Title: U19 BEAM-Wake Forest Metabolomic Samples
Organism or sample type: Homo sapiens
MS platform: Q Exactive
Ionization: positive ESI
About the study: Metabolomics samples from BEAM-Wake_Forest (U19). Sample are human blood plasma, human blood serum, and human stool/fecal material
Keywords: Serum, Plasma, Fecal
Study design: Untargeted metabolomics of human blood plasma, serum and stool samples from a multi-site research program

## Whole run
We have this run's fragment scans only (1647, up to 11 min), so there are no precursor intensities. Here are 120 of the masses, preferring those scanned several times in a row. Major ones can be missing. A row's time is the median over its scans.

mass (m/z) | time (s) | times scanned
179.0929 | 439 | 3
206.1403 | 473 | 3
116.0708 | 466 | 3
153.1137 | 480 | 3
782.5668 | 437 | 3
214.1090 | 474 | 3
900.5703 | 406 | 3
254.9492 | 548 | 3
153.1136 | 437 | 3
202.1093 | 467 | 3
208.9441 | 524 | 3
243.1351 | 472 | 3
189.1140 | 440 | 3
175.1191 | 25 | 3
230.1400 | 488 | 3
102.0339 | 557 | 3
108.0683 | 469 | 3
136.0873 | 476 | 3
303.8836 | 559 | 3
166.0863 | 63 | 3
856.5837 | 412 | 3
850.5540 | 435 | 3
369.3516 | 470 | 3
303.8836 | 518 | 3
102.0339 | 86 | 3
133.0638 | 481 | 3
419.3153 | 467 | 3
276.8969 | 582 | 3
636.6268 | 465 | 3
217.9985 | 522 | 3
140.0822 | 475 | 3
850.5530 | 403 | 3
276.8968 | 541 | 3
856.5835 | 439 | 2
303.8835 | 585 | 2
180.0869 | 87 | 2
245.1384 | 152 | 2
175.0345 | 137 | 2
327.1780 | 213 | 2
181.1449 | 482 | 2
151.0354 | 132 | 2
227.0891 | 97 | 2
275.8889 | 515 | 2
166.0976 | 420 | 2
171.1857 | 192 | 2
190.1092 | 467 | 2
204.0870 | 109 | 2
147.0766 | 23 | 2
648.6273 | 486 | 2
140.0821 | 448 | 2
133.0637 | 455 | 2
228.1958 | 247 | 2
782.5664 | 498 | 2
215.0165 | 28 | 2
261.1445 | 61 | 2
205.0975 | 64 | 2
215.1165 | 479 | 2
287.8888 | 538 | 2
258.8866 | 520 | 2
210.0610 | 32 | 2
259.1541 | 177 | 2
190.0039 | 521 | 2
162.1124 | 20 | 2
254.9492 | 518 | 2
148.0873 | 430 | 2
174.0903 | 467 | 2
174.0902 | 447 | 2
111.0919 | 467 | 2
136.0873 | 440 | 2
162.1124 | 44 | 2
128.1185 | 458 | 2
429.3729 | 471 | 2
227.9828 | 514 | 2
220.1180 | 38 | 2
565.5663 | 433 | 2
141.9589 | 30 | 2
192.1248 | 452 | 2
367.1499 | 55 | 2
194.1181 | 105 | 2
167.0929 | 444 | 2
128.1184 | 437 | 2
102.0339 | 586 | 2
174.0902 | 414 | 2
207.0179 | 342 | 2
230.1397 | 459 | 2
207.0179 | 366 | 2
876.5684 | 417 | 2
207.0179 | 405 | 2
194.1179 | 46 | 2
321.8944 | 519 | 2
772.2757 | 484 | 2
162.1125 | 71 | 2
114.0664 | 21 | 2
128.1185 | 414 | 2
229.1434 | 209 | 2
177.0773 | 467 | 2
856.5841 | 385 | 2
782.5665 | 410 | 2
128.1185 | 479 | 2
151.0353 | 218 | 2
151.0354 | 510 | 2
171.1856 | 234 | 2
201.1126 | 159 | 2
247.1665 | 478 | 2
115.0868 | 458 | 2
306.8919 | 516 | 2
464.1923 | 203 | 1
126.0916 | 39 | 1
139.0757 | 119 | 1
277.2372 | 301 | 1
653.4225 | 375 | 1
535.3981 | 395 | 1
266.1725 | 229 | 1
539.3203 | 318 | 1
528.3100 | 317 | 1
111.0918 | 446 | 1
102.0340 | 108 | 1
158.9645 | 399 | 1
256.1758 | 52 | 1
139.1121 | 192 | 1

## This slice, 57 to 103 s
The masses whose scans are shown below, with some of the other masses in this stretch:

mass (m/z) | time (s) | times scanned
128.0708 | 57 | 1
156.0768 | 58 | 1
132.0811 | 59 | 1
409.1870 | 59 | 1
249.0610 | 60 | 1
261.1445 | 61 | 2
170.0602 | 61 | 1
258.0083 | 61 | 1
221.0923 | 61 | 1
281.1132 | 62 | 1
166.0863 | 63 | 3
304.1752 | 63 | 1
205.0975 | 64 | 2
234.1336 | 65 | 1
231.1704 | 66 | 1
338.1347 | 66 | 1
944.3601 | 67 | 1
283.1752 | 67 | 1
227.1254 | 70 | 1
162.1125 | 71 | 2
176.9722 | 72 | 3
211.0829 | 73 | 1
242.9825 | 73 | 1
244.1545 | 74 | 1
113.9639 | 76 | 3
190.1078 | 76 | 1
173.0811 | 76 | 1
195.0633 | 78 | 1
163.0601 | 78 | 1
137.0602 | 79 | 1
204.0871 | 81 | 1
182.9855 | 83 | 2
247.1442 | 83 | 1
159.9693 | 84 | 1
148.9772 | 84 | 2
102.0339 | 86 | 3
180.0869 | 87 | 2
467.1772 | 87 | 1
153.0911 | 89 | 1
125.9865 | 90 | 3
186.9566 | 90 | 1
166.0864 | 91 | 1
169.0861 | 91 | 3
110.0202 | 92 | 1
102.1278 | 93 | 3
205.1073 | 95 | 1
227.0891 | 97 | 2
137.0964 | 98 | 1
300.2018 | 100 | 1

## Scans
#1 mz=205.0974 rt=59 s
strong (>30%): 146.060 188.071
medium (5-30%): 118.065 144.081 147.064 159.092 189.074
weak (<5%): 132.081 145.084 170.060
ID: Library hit: Tryptophan; C11H12N2O2; [M+H]+; C(N)(Cc1c[nH]c2ccccc12)C(=O)O. Could also be O=C(O)CNCc1c[nH]c2ccccc12.
Peak formulas, by exact mass:
  118.065 = C8H8N+ loss of C3H5NO2
  132.081 = C9H10N+ loss of C2H3NO2
  144.081 = C10H10N+ loss of CH3NO2
  146.060 = C9H8NO+ loss of C2H5NO
  159.092 = C10H11N2+ loss of CH2O2
  170.060 = C11H8NO+ loss of H2O + NH3
  188.071 = C11H10NO2+ loss of NH3

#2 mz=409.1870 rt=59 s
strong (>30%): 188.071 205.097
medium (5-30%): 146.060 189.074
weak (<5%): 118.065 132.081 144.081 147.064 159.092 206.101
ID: Elutes with scan 1, and together they fit one molecule, C11H12N2O2, as [M+H]+ there and [2M+H]+ here. The ion is then C22H25N4O4+.
Peak formulas, by exact mass:
  146.060 = C9H8NO+
  188.071 = C11H10NO2+
  205.097 = C11H13N2O2+

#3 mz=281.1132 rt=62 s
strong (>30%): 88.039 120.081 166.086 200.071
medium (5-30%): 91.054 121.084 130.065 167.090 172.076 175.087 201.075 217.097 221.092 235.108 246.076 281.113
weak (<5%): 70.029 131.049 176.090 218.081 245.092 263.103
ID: Asp-Phe, C13H16N2O5, [M+H]+, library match (level 2). SMILES NC(CC(=O)O)C(O)=NC(Cc1ccccc1)C(=O)O.
Peak formulas, by exact mass:
  70.029 = C3H4NO+
  88.039 = C3H6NO2+
  91.054 = C7H7+ benzyl/tropylium
  120.081 = C8H10N+ phenylalanine immonium
  130.065 = C9H8N+
  131.049 = C9H7O+
  166.086 = C9H12NO2+
  172.076 = C11H10NO+
  175.087 = C10H11N2O+
  200.071 = C12H10NO2+
  217.097 = C12H13N2O2+ loss of CH2O2 + H2O
  218.081 = C12H12NO3+ loss of CH5NO2
  221.092 = C11H13N2O3+ (*C(N)C(O)=NC(Cc1ccccc1)C(=O)O)
  235.108 = C12H15N2O3+ loss of CH2O2
  245.092 = C13H13N2O3+ loss of 2 H2O
  246.076 = C13H12NO4+ loss of H2O + NH3
  263.103 = C13H15N2O4+ loss of H2O
  281.113 = precursor

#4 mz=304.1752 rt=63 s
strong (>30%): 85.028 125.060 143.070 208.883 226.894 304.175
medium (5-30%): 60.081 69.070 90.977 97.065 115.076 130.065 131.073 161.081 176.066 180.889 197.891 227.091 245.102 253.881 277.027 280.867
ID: Level 3: CAR 7:1;O2 | C14H25NO6 | [M+H]+.
Peak formulas, by exact mass:
  60.081 = C3H10N+
  69.070 = C5H9+
  85.028 = C4H5O2+
  97.065 = C6H9O+
  115.076 = C6H11O2+
  125.060 = C7H9O2+
  130.065 = C9H8N+
  143.070 = C7H11O3+
  161.081 = C7H13O4+
  227.091 = C11H15O5+
  245.102 = C11H17O6+ loss of C3H9N
  304.175 = precursor

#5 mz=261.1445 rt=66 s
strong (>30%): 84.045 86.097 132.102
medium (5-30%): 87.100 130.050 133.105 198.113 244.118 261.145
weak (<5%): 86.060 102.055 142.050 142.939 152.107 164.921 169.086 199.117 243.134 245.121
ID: [M+H]+ of gamma-Glutamylleucine (C11H20N2O5); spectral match. CC(C)CC(N=C(O)CCC(N)C(=O)O)C(=O)O A positional isomer or stereoisomer could give the same spectrum.
Peak formulas, by exact mass:
  84.045 = C4H6NO+
  86.060 = C4H8NO+
  86.097 = C5H12N+
  102.055 = C4H8NO2+
  130.050 = C5H8NO3+
  132.102 = C6H14NO2+
  142.050 = C6H8NO3+
  152.107 = C9H14NO+
  169.086 = C9H13O3+ loss of C2H8N2O2
  198.113 = C10H16NO3+ loss of CH5NO2
  243.134 = C11H19N2O4+ loss of H2O
  244.118 = C11H18NO5+ loss of NH3
  261.145 = precursor

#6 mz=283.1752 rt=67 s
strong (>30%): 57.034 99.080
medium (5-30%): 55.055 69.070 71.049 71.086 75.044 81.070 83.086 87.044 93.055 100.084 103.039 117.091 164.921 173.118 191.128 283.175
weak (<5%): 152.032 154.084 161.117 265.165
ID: Likely formula C12H26O7 ([M+H]+, ion C12H27O7+). (p = 0.99). Likely class: Glycerolipids.
Peak formulas, by exact mass:
  55.055 = C4H7+
  57.034 = C3H5O+
  69.070 = C5H9+
  71.049 = C4H7O+
  71.086 = C5H11+
  75.044 = C3H7O2+
  81.070 = C6H9+
  83.086 = C6H11+
  87.044 = C4H7O2+
  93.055 = C3H9O3+
  99.080 = C6H11O+
  103.039 = C4H7O3+
  117.091 = C6H13O2+
  161.117 = C8H17O3+
  173.118 = C9H17O3+
  191.128 = C9H19O4+ loss of C3H8O3
  283.175 = precursor
Candidates for C12H26O7 [M+H]+, with the chance of each:
  CCC(CO)(COCC(O)CO)COCC(O)CO, p=0.47
  CCC(CO)(COC(CO)CO)COC(CO)CO (in silico), p=0.04
  something else, p=0.49

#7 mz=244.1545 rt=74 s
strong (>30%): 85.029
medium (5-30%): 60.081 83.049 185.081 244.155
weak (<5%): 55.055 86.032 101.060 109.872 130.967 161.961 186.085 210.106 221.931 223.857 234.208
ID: CAR 5:1, C12H22NO4, [M]+ (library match).
Peak formulas, by exact mass:
  60.081 = C3H10N+
  83.049 = C5H7O+
  85.029 = C4H5O2+
  101.060 = C5H9O2+
  185.081 = C9H13O4+ loss of C3H9N
  244.155 = precursor

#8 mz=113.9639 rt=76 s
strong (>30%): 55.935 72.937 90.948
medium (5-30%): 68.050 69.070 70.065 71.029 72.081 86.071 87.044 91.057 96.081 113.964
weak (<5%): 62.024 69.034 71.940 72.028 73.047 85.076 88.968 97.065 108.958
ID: Probably not a sample metabolite as such: iron adduct ion, FeC2H4NO+. (p = 0.97)

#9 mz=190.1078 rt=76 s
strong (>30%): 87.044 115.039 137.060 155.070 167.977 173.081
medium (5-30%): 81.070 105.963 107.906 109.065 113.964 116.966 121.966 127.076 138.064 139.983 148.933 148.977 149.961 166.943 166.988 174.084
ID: Likely formula C8H12O4 ([M+NH4]+, ion C8H16NO4+). (p = 0.84).
Peak formulas, by exact mass:
  81.070 = C6H9+
  87.044 = C4H7O2+
  109.065 = C7H9O+
  115.039 = C5H7O3+ loss of C3H9NO
  127.076 = C7H11O2+ loss of CH5NO2
  137.060 = C8H9O2+ loss of 2 H2O + NH3
  155.070 = C8H11O3+ loss of H2O + NH3
  173.081 = C8H13O4+ loss of NH3

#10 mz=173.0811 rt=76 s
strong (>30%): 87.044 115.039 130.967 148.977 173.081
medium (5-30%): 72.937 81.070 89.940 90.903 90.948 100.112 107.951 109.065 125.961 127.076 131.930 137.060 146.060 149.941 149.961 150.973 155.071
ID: Elutes with scan 9, and together they fit one molecule, C8H12O4, as [M+NH4]+ there and [M+H]+ here. So this ion is probably C8H13O4+.

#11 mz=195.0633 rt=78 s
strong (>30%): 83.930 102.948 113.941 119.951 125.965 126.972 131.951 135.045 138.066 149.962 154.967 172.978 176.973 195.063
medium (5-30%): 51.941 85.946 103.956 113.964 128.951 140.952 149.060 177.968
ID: Elutes with scan 9, and together they fit one molecule, C8H12O4, as [M+NH4]+ there and [M+Na]+ here. So this ion is probably C8H12NaO4+.

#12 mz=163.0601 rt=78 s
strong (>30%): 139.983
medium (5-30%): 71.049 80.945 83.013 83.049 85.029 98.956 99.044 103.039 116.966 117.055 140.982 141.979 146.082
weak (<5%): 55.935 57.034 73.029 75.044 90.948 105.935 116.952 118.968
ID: Ion formula C6H11O5+; adduct and structure open. Much of the strong signal is not assigned to this ion.

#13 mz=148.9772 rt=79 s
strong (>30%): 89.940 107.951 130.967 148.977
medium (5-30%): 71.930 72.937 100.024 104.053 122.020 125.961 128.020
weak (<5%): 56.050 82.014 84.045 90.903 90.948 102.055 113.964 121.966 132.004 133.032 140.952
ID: Likely inorganic or metal-containing ion. (p = 0.80)

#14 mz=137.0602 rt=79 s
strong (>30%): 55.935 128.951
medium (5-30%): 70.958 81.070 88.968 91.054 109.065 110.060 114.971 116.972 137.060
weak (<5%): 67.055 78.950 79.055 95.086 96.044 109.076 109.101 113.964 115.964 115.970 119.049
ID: Ion formula C8H9O2+; adduct and structure open. Much of the strong signal is not assigned to this ion.

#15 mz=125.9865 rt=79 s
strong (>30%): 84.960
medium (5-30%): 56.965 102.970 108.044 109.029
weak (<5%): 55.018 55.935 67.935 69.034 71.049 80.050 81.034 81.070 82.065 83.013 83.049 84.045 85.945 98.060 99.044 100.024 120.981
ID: Probably not a sample metabolite as such: calcium adduct ion, CaC3H4NO2+. (p = 0.65)

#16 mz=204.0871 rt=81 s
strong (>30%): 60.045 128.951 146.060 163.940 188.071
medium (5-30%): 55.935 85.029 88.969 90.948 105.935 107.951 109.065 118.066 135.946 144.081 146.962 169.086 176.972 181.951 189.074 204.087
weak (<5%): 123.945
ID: Best ion formula, uncertain: C8H14NO5+. The call may need more than this one scan. Much of the strong signal is not assigned to this ion.

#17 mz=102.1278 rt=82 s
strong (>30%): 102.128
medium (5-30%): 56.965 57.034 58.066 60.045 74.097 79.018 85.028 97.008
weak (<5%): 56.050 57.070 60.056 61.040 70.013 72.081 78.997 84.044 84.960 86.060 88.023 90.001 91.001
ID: Likely formula C6H15N ([M+H]+, ion C6H16N+).

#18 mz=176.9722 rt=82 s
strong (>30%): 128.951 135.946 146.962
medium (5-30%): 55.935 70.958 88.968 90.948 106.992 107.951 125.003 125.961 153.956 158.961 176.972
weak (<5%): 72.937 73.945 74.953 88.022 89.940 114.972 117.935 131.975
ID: Likely inorganic or metal-containing ion. (p = 0.80)

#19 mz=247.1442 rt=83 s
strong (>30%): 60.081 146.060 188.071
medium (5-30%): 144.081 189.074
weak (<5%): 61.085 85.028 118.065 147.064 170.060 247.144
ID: Level 2: Hypaphorine | C14H18N2O2 | [M+H]+ | C[N+](C)(C)C(Cc1c[nH]c2ccccc12)C(=O)[O-].
Peak formulas, by exact mass:
  60.081 = C3H10N+ protonated trimethylamine
  118.065 = C8H8N+ (*c1c[nH]c2ccccc12)
  144.081 = C10H10N+
  146.060 = C9H8NO+
  170.060 = C11H8NO+
  188.071 = C11H10NO2+ loss of C3H9N
  247.144 = precursor

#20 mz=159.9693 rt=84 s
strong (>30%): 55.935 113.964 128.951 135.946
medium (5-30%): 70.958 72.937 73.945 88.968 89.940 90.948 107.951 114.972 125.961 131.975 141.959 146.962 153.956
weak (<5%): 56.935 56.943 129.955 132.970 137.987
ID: Likely inorganic or metal-containing ion. (p = 0.80)

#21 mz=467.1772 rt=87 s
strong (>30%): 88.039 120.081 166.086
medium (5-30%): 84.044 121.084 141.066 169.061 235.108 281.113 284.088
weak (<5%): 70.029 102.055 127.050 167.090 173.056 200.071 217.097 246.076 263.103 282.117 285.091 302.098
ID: Likely formula C20H26N4O9 ([M+H]+, ion C20H27N4O9+). (p = 0.97).
Peak formulas, by exact mass:
  70.029 = C3H4NO+
  84.044 = C4H6NO+
  88.039 = C3H6NO2+
  102.055 = C4H8NO2+
  120.081 = C8H10N+
  141.066 = C6H9N2O2+
  166.086 = C9H12NO2+
  169.061 = C7H9N2O3+
  200.071 = C12H10NO2+
  235.108 = C12H15N2O3+
  281.113 = C13H17N2O5+
  284.088 = C11H14N3O6+
  302.098 = C11H16N3O7+
Candidates for C20H26N4O9 [M+H]+, with the chance of each:
  NC(CCC(=O)O)C(=O)NCC(=O)NC(CC(=O)O)C(=O)NC(Cc1ccccc1)C(=O)O (in silico), p=0.20
  something else, p=0.80

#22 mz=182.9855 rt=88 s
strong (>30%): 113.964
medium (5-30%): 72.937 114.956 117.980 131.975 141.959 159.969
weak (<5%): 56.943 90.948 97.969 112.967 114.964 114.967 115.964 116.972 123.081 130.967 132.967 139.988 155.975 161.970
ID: Likely inorganic or metal-containing ion. (p = 0.80)

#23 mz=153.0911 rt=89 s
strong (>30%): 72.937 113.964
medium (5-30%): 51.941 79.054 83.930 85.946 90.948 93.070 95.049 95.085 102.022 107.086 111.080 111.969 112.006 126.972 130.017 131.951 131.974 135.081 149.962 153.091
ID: Likely formula C9H12O2 ([M+H]+, ion C9H13O2+). Much of the strong signal is not assigned to this ion.

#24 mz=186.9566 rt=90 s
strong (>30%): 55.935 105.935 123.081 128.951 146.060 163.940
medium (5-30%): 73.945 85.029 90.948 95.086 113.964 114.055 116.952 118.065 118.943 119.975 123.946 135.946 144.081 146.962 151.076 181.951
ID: Likely inorganic or metal-containing ion. (p = 0.80)

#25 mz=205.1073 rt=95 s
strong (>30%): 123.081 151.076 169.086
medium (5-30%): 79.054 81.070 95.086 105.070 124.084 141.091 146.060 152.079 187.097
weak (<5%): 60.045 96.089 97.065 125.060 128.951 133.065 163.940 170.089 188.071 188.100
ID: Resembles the [M+H]+ spectrum of Hydroxysebacic acid (O=C(O)CCCCCCC(O)CC(=O)O, m/z 219.1227); the precursor differs by -CH2. Formula C9H16O5, [M+H]+. The formula is firmer than the structure.
Peak formulas, by exact mass:
  79.054 = C6H7+
  81.070 = C6H9+
  95.086 = C7H11+
  105.070 = C8H9+
  123.081 = C8H11O+
  133.065 = C9H9O+
  141.091 = C8H13O2+ loss of CH2O2 + H2O
  151.076 = C9H11O2+ loss of 3 H2O
  169.086 = C9H13O3+ loss of 2 H2O
  187.097 = C9H15O4+ loss of H2O

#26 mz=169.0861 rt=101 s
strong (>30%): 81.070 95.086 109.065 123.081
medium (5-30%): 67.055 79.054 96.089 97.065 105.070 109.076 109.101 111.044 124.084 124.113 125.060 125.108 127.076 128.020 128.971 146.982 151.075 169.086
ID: Ion formula C9H13O3+; adduct and structure open. (p = 1.00).
Peak formulas, by exact mass:
  67.055 = C5H7+
  79.054 = C6H7+ loss of C3H6O3
  81.070 = C6H9+ loss of C3H4O3
  95.086 = C7H11+ loss of C2H2O3
  97.065 = C6H9O+ loss of C3H4O2
  105.070 = C8H9+ loss of CH2O2 + H2O
  109.065 = C7H9O+ loss of C2H4O2
  111.044 = C6H7O2+ loss of C3H6O
  123.081 = C8H11O+ loss of CH2O2
  125.060 = C7H9O2+ loss of C2H4O
  127.076 = C7H11O2+ loss of C2H2O
  151.075 = C9H11O2+ loss of H2O
  169.086 = precursor

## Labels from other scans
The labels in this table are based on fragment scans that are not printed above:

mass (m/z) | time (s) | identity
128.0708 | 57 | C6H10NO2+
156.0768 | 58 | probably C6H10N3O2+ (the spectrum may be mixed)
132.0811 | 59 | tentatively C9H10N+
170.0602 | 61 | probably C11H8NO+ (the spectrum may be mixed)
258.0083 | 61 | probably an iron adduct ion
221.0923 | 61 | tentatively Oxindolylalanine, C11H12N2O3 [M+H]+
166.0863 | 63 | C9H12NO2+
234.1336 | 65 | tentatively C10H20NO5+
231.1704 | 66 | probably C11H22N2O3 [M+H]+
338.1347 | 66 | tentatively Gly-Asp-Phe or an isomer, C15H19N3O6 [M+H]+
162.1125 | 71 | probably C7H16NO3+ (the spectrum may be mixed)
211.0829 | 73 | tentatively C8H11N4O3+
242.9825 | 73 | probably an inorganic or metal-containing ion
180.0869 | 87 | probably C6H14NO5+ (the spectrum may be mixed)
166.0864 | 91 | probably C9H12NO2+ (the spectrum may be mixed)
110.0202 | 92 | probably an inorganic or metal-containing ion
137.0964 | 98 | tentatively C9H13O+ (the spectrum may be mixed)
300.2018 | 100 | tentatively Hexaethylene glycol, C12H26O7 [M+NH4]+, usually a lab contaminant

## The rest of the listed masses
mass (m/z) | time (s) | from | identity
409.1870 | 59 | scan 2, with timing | probably [2M+H]+ of the molecule that gives 205.0975 (putatively Tryptophan or an isomer)
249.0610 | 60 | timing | probably [M+2Na-H]+ of the molecule that gives 205.0975 (putatively Tryptophan or an isomer)
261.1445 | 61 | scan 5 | putatively gamma-Glutamylleucine or an isomer, C11H20N2O5 [M+H]+
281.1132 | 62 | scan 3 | putatively Asp-Phe, C13H16N2O5 [M+H]+
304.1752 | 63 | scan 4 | CAR 7:1;O2, C14H25NO6 [M+H]+
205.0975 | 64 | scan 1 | putatively Tryptophan or an isomer, C11H12N2O2 [M+H]+
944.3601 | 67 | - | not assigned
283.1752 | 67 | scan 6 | probably C12H26O7 [M+H]+
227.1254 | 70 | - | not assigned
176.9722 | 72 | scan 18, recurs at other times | probably an inorganic or metal-containing ion (perhaps background, or a peak's tail)
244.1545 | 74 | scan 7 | putatively CAR 5:1, C12H22NO4 [M]+
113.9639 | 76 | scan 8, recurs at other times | probably an iron adduct ion (perhaps background, or a peak's tail)
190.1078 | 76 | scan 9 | probably C8H12O4 [M+NH4]+
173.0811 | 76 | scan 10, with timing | probably [M+H]+ of the molecule that gives 190.1078 (C8H12O4)
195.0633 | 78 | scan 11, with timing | probably [M+Na]+ of the molecule that gives 190.1078 (C8H12O4)
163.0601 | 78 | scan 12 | probably C6H11O5+ (the spectrum may be mixed)
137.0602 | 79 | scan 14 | probably C8H9O2+ (the spectrum may be mixed)
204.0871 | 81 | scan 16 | tentatively C8H14NO5+ (the spectrum may be mixed)
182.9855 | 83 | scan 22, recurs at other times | probably an inorganic or metal-containing ion (perhaps background, or a peak's tail)
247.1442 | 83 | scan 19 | putatively Hypaphorine, C14H18N2O2 [M+H]+
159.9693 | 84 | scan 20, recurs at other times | probably an inorganic or metal-containing ion (perhaps background, or a peak's tail)
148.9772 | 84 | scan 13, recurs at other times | probably an inorganic or metal-containing ion (perhaps background, or a peak's tail)
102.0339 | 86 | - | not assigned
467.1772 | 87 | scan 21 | probably C20H26N4O9 [M+H]+
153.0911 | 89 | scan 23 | probably C9H12O2 [M+H]+ (the spectrum may be mixed)
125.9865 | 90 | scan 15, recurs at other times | probably a calcium adduct ion (perhaps background, or a peak's tail)
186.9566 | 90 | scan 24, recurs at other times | probably an inorganic or metal-containing ion (perhaps background, or a peak's tail)
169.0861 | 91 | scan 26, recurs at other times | C9H13O3+ (perhaps background, or a peak's tail)
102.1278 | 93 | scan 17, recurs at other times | probably C6H15N [M+H]+ (perhaps background, or a peak's tail)
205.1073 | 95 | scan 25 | probably C9H16O5 [M+H]+
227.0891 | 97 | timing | probably [M+Na]+ of the molecule that gives 205.1073 (C9H16O5)

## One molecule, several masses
- At 64 s, 3 masses probably come from one molecule, putatively Tryptophan or an isomer (C11H12N2O2): 205.0975 [M+H]+, 249.0610 [M+2Na-H]+ and 409.1870 [2M+H]+.
- At 76 s, 3 masses probably come from one molecule, C8H12O4: 190.1078 [M+NH4]+, 173.0811 [M+H]+ and 195.0633 [M+Na]+.
- At 95 s, 2 masses probably come from one molecule, C9H16O5: 205.1073 [M+H]+ and 227.0891 [M+Na]+.